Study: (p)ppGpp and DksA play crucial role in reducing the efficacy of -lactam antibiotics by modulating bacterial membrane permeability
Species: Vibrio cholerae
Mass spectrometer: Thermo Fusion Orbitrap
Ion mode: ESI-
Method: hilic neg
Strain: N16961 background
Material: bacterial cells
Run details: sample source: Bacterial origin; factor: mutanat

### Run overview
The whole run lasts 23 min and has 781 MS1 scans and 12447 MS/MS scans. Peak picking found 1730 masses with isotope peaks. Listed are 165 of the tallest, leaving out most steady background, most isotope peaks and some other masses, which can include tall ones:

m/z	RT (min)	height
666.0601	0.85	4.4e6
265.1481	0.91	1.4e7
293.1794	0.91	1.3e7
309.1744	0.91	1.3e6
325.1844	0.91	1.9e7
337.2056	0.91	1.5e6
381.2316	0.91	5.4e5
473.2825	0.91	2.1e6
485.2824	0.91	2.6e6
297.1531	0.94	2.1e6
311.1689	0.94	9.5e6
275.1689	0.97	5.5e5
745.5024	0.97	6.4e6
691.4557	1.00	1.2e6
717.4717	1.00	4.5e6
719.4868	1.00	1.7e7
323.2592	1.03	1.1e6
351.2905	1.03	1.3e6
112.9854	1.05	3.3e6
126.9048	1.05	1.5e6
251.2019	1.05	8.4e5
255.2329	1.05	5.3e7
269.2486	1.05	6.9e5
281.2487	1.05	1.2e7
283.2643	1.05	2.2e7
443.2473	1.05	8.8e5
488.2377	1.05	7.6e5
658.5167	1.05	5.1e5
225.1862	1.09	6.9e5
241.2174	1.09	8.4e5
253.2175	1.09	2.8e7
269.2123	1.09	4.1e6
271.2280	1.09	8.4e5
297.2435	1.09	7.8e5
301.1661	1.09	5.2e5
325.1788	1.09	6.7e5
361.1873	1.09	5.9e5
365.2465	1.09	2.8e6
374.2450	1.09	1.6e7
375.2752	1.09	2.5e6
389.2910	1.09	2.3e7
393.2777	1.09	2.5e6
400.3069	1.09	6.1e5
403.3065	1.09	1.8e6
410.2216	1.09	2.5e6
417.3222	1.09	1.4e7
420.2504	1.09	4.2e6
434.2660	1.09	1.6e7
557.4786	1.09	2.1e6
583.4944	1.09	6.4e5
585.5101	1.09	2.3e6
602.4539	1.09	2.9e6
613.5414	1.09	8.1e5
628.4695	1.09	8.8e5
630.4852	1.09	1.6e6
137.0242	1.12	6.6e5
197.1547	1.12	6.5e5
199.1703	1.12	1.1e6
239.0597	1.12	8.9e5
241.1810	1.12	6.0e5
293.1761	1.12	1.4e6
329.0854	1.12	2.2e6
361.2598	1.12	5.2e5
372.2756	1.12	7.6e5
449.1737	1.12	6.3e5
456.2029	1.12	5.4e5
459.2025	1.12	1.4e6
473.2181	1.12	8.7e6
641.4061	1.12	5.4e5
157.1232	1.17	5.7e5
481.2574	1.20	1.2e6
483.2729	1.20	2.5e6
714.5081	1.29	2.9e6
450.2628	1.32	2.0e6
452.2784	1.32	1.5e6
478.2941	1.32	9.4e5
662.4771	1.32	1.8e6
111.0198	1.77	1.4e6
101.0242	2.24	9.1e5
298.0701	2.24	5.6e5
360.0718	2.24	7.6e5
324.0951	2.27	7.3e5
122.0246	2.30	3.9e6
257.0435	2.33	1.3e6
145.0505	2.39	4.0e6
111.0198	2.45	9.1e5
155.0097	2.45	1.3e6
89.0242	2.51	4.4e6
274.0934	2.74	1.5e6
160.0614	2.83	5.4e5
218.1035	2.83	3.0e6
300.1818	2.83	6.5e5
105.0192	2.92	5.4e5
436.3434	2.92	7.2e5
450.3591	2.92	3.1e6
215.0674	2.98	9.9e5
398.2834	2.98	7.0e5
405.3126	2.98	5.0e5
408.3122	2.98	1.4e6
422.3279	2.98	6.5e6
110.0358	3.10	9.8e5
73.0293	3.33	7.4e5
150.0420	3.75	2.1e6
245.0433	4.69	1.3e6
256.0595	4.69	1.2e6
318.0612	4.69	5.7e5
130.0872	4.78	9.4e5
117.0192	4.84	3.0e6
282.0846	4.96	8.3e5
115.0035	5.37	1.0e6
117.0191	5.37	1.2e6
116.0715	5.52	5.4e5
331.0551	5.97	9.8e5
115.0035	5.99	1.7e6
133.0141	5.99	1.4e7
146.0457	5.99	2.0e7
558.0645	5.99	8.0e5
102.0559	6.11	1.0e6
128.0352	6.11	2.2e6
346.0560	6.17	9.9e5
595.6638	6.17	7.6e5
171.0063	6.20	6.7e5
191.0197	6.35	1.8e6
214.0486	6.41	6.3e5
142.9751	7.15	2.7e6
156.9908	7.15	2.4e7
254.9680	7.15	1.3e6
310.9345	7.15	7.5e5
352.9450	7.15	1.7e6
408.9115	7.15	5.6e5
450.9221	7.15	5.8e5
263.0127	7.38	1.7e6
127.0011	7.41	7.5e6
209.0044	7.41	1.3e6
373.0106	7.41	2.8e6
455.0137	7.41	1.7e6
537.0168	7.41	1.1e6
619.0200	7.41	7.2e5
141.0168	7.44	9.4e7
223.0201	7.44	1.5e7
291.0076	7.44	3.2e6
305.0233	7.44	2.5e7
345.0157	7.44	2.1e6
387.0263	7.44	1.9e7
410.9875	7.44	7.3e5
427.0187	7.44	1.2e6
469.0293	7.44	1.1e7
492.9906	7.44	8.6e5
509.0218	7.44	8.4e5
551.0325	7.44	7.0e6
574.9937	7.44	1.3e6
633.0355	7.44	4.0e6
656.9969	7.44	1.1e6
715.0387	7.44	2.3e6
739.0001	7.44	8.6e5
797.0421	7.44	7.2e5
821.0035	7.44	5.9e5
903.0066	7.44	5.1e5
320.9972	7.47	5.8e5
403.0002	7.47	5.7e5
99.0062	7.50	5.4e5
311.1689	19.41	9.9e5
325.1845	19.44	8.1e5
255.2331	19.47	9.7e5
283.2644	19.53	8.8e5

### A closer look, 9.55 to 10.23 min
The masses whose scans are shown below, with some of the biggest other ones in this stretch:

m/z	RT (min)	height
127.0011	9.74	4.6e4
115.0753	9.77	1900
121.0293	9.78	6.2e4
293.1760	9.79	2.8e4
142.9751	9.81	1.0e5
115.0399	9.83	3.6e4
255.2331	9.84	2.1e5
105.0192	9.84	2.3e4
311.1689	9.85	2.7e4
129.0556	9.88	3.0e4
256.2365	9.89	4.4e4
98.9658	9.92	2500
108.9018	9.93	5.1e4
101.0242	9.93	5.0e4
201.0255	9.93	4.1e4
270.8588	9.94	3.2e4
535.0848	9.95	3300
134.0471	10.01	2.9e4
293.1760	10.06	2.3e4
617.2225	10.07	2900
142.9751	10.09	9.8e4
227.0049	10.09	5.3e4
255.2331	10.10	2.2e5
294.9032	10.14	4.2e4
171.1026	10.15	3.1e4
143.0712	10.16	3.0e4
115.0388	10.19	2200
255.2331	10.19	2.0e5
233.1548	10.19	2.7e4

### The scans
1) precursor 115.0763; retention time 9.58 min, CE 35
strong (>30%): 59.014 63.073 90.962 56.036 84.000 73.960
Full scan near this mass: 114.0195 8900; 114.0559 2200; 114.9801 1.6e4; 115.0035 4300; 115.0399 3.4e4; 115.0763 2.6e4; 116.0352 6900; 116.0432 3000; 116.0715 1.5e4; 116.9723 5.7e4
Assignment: Tentative composition C6H11O2-. Much of the strong signal is not assigned to this ion. The spectrum may be mixed.

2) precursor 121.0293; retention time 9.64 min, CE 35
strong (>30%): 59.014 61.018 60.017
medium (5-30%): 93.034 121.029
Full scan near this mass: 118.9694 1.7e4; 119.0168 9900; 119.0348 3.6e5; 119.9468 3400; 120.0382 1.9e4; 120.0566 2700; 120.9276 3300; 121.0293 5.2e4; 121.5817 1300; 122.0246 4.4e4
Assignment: C7H5O2-; most likely C7H6O2 as [M-H]-. No structure assigned.

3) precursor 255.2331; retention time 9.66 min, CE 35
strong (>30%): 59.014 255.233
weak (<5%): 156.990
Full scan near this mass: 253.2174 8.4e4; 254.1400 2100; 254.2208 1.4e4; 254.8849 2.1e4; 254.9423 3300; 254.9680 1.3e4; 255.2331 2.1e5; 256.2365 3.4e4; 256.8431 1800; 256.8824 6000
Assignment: C16H31O2-; most likely C16H32O2 as [M-H]-. No structure assigned.
Fragment ions:
- 59.014 C2H3O2-
- 255.233 C16H31O2- (precursor)
Possible structures for C16H32O2 [M-H]- (probability):
- tetradecan-7-yl acetate, CCCCCCCC(CCCCCC)OC(C)=O (9%)
- tetradecan-2-yl acetate, CCCCCCCCCCCCC(C)OC(C)=O (8%)
- tetradecan-6-yl acetate, CCCCCCCCC(CCCCC)OC(C)=O (7%)
- tetradecan-4-yl acetate, CCCCCCCCCCC(CCC)OC(C)=O (5%)
- not listed (71%)

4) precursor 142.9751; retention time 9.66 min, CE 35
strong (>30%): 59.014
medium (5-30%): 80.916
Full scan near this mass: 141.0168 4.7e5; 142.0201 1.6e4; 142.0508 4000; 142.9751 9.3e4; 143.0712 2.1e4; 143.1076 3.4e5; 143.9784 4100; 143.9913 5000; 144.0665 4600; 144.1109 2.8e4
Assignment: Tentative composition C2H4ClO5-. Another ion of the same compound would help confirm this. The spectrum may be mixed.

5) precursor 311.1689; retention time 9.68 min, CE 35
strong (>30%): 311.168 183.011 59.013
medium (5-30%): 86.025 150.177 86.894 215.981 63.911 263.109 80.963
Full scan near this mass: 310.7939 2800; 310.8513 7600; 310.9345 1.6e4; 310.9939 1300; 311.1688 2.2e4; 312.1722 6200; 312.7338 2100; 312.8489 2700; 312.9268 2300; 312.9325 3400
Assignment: Tentative composition C17H27O3S-. A better scan would help confirm this. The spectrum may be mixed.

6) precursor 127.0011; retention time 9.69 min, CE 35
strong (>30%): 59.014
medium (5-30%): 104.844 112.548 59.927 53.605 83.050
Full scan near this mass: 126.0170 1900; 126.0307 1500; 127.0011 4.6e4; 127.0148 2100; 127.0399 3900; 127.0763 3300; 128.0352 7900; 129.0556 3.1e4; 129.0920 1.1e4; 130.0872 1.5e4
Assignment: C3H4NaO4-; most likely C3H6O4 as [M+Na-2H]-. No structure assigned. Another ion of the same compound would help confirm this.
Fragment ions:
- 59.014 C2H3O2-

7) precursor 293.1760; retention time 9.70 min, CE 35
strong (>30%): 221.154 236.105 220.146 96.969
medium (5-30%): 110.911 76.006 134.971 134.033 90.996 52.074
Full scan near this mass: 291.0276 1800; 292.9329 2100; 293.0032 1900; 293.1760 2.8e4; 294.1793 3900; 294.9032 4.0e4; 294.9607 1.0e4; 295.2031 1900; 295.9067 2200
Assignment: Ion formula C17H25O4-; adduct and structure open. A better scan would help confirm this.
Fragment ions:
- 220.146 C14H20O2-•
- 221.154 C14H21O2-
- 236.105 C13H16O4-•

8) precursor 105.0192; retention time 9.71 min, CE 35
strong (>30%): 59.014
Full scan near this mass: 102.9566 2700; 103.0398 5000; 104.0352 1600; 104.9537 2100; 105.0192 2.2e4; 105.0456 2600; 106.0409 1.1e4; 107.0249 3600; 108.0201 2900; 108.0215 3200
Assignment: Ion formula C3H5O4-; adduct and structure open. A better scan would help confirm this.
Fragment ions:
- 59.014 C2H3O2-

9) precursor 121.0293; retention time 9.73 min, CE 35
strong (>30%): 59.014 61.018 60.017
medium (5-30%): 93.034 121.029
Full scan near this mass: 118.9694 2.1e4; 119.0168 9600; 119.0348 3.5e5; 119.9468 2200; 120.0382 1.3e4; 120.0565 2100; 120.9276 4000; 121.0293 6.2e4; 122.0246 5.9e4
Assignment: C7H5O2-; most likely C7H6O2 as [M-H]-. No structure assigned.

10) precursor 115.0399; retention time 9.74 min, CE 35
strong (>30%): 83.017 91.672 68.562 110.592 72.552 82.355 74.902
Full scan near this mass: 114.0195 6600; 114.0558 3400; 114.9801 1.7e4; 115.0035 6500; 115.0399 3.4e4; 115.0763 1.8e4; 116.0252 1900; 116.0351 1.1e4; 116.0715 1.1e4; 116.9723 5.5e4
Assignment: Tentative composition C5H7O3-. A better scan would help confirm this. Much of the strong signal is not assigned to this ion. The spectrum may be mixed.

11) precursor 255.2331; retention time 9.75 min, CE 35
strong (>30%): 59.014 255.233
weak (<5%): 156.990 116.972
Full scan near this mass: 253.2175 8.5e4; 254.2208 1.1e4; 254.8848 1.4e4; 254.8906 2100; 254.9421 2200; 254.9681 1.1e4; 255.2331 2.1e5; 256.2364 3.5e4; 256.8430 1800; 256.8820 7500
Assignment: Ion formula C16H31O2-; adduct and structure open. A better scan would help confirm this.
Fragment ions:
- 59.014 C2H3O2-
- 255.233 C16H31O2- (precursor)
Possible structures for C16H32O2 [M-H]- (probability):
- Tetradecyl acetate, CCCCCCCCCCCCCCOC(C)=O (22%)
- tetradecan-2-yl acetate, CCCCCCCCCCCCC(C)OC(C)=O (4%)
- tetradecan-6-yl acetate, CCCCCCCCC(CCCCC)OC(C)=O (3%)
- not listed (71%)

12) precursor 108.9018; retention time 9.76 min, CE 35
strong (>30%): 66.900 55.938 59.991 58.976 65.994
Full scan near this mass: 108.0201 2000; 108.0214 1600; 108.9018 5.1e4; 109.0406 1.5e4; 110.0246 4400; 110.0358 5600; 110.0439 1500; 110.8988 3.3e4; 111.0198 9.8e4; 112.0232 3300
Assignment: Likely inorganic or metal-containing ion.

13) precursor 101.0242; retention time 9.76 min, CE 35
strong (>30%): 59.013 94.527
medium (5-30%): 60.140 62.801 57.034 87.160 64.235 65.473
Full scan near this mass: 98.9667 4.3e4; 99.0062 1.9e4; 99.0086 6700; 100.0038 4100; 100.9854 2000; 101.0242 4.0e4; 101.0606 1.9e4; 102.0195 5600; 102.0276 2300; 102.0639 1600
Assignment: Tentative composition C4H5O3-. Much of the strong signal is not assigned to this ion.

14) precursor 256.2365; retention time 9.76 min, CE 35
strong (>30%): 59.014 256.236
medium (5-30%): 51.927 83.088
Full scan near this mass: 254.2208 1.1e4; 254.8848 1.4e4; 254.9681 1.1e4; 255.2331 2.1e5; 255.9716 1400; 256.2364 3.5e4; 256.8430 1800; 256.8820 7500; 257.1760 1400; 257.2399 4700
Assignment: Ion formula C16H31O2-; adduct and structure open. What was isolated is the M+1 isotope of that ion.

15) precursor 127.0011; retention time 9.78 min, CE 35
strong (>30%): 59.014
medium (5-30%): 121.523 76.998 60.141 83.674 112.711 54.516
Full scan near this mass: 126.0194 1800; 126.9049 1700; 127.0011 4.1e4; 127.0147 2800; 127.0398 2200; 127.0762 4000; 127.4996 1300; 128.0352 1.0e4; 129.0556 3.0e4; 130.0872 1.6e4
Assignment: Tentative composition C3H4NaO4-. Another ion of the same compound would help confirm this.
Fragment ions:
- 59.014 C2H3O2-

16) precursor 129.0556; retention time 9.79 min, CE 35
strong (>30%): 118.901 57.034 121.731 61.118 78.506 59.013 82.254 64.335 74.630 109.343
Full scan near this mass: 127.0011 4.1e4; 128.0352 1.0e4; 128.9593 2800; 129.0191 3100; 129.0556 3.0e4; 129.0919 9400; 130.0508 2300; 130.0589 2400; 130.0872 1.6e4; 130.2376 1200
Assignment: Tentative composition C6H9O3-. Much of the strong signal is not assigned to this ion.

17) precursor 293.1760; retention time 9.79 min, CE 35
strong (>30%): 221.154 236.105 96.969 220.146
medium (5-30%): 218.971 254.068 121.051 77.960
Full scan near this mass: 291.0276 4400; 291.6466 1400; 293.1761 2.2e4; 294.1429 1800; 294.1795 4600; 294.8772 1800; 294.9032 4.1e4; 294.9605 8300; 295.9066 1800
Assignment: Ion formula C17H25O4-; adduct and structure open.
Fragment ions:
- 121.051 C4H9O4-
- 220.146 C14H20O2-•
- 221.154 C14H21O2-
- 236.105 C13H16O4-•

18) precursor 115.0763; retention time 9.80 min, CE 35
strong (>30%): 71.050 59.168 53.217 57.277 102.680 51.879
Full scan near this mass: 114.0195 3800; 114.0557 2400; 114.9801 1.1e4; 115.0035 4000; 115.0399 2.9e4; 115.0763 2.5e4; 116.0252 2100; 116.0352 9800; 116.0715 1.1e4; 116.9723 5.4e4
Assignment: Ion formula C6H11O2-; adduct and structure open. A better scan would help confirm this. Much of the strong signal is not assigned to this ion. The spectrum may be mixed.

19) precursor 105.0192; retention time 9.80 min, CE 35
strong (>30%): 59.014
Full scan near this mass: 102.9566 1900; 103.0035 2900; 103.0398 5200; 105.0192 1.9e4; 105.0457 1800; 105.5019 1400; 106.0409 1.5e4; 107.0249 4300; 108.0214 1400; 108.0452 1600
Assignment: Ion formula C3H5O4-; adduct and structure open. A better scan would help confirm this.
Fragment ions:
- 59.014 C2H3O2-

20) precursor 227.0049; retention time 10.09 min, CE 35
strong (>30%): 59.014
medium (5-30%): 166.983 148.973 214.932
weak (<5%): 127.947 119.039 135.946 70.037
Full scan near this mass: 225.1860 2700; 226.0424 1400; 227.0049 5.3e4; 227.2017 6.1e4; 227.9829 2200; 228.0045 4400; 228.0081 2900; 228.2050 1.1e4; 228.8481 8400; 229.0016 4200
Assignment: Candidate ion formulas, none certain: C6H11O5S2- 0.14. The spectrum may be mixed.

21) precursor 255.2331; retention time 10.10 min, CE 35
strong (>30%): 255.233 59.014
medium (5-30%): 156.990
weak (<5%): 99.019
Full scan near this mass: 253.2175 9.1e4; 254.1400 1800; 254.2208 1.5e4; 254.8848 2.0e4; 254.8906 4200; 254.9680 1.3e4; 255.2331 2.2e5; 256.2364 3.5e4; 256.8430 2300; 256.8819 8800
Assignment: C16H31O2-; most likely C16H32O2 as [M-H]-. No structure assigned.
Fragment ions:
- 59.014 C2H3O2-
- 255.233 C16H31O2- (precursor)
Possible structures for C16H32O2 [M-H]- (probability):
- Tetradecyl acetate, CCCCCCCCCCCCCCOC(C)=O (19%)
- tetradecan-2-yl acetate, CCCCCCCCCCCCC(C)OC(C)=O (4%)
- not listed (77%)

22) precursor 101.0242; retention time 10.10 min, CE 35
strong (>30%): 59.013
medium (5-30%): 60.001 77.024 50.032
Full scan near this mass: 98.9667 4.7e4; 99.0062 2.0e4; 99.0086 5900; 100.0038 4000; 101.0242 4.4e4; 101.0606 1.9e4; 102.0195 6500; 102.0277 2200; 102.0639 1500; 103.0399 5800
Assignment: Ion formula C4H5O3-; adduct and structure open. A better scan would help confirm this.
Fragment ions:
- 59.013 C2H3O2-

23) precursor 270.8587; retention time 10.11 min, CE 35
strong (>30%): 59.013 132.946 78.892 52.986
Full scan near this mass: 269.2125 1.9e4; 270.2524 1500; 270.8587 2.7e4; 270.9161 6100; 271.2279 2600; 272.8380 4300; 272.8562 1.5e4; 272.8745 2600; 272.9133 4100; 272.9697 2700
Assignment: Likely inorganic or metal-containing ion.

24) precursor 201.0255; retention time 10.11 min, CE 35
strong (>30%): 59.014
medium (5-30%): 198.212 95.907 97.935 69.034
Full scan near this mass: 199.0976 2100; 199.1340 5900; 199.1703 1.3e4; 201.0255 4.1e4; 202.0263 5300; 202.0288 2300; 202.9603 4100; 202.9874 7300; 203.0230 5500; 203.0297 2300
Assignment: Candidate ion formulas, none certain: C5H13O4S2- 0.08.

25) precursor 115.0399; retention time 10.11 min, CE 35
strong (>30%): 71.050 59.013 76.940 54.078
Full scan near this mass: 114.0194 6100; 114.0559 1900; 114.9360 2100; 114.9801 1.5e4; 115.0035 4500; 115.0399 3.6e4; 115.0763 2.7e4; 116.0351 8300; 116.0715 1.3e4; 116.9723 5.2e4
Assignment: Tentative composition C5H7O3-. The spectrum may be mixed.
Fragment ions:
- 59.013 C2H3O2-
- 71.050 C4H7O-
Possible structures for C5H8O3 [M-H]- (probability):
- 5-oxopentanoate, O=CCCCC(=O)O (25%)
- 4-hydroxypent-2-enoic acid, CC(O)C=CC(=O)O (5%)
- not listed (70%)

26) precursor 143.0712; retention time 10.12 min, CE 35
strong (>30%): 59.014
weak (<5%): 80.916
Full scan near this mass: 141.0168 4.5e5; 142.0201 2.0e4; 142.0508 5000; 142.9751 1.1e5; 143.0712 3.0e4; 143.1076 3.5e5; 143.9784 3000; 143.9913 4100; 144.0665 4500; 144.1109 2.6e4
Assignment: C7H11O3-; most likely C7H12O3 as [M-H]-. No structure assigned. The spectrum may be mixed.
Fragment ions:
- 59.014 C2H3O2-

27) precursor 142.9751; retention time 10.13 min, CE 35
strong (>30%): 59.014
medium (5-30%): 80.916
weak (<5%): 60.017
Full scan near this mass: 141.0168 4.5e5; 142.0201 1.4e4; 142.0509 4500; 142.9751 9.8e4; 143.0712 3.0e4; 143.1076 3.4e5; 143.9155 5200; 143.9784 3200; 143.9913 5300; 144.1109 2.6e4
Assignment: Tentative composition C2H4ClO5-. Another ion of the same compound would help confirm this. The spectrum may be mixed.

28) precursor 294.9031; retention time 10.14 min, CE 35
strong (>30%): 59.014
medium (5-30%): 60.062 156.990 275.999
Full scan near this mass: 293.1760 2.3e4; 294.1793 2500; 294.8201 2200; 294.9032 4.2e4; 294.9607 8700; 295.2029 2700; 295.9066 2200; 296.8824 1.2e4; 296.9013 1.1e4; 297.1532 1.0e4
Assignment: Probably not a sample metabolite as such: salt cluster ion, C4H6O8ClK2-.

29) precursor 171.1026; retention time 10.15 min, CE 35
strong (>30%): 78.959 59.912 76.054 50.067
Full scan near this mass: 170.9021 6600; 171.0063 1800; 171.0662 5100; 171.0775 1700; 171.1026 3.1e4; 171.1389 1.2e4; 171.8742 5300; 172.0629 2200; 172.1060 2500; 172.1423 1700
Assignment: Tentative composition C9H15O3-. A better scan would help confirm this. Much of the strong signal is not assigned to this ion.

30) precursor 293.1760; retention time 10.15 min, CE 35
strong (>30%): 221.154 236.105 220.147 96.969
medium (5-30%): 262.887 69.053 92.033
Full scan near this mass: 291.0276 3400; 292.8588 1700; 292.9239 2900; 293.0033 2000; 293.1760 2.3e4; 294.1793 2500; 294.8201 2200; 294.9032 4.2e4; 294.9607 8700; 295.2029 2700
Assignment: Ion formula C17H25O4-; adduct and structure open.
Fragment ions:
- 220.147 C14H20O2-•
- 221.154 C14H21O2-
- 236.105 C13H16O4-•

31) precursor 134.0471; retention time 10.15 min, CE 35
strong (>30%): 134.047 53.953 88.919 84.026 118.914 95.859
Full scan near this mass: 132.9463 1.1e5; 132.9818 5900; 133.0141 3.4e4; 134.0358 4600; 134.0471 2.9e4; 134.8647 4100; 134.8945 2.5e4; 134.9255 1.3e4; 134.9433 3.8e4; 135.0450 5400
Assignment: Ion formula C5H4N5-; adduct and structure open. A better scan would help confirm this. Much of the strong signal is not assigned to this ion.

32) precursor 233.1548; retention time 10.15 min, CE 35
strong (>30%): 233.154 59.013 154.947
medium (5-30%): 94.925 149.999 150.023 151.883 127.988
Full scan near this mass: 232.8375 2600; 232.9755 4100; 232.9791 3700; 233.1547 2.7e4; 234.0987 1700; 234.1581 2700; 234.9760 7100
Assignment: Tentative composition C15H21O2-. A better scan would help confirm this.

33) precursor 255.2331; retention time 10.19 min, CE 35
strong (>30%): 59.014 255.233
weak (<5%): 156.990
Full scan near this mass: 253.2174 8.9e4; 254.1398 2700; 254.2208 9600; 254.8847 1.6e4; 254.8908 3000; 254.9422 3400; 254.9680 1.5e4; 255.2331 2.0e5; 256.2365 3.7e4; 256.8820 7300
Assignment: C16H31O2-; most likely C16H32O2 as [M-H]-. No structure assigned. Likely class: Fatty Acyls.
Fragment ions:
- 59.014 C2H3O2-
- 255.233 C16H31O2- (precursor)

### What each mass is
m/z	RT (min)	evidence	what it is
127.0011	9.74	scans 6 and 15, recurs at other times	probably C3H6O4 [M+Na-2H]- (perhaps background, or a peak's tail)
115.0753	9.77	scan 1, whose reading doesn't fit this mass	unassigned
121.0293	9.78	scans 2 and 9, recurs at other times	probably C7H6O2 [M-H]- (perhaps background, or a peak's tail)
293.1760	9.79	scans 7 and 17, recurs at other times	probably C17H25O4- (perhaps background, or a peak's tail)
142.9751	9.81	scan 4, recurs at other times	tentatively C2H4ClO5- (the spectrum may be mixed) (perhaps background, or a peak's tail)
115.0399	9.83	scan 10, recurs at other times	tentatively C5H7O3- (the spectrum may be mixed) (perhaps background, or a peak's tail)
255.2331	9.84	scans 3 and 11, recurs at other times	probably C16H32O2 [M-H]- (perhaps background, or a peak's tail)
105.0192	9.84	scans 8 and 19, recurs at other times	probably C3H5O4- (perhaps background, or a peak's tail)
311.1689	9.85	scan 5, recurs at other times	tentatively C17H27O3S- (the spectrum may be mixed) (perhaps background, or a peak's tail)
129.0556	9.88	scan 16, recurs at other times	tentatively C6H9O3- (the spectrum may be mixed) (perhaps background, or a peak's tail)
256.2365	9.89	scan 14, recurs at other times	perhaps an isotope peak of C16H31O2- (perhaps background, or a peak's tail)
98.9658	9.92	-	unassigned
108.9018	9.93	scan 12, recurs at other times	probably an inorganic or metal-containing ion (perhaps background, or a peak's tail)
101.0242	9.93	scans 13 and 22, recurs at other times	tentatively C4H5O3- (the spectrum may be mixed) (perhaps background, or a peak's tail)
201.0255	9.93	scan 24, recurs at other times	unassigned (perhaps background, or a peak's tail)
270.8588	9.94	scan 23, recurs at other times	probably an inorganic or metal-containing ion (perhaps background, or a peak's tail)
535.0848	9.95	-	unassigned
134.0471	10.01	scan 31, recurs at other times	probably C5H4N5- (the spectrum may be mixed) (perhaps background, or a peak's tail)
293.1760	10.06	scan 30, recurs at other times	C17H25O4- (perhaps background, or a peak's tail)
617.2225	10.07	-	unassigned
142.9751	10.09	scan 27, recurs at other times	tentatively C2H4ClO5- (the spectrum may be mixed) (perhaps background, or a peak's tail)
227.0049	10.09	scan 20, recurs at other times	unassigned (perhaps background, or a peak's tail)
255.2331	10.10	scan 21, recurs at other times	probably C16H32O2 [M-H]- (perhaps background, or a peak's tail)
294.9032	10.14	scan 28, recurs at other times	probably a salt cluster ion (perhaps background, or a peak's tail)
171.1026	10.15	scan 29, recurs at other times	tentatively C9H15O3- (the spectrum may be mixed) (perhaps background, or a peak's tail)
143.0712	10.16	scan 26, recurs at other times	probably C7H12O3 [M-H]- (the spectrum may be mixed) (perhaps background, or a peak's tail)
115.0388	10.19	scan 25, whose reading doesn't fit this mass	unassigned
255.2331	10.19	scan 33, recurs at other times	probably C16H32O2 [M-H]- (perhaps background, or a peak's tail)
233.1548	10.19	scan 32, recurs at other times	tentatively C15H21O2- (perhaps background, or a peak's tail)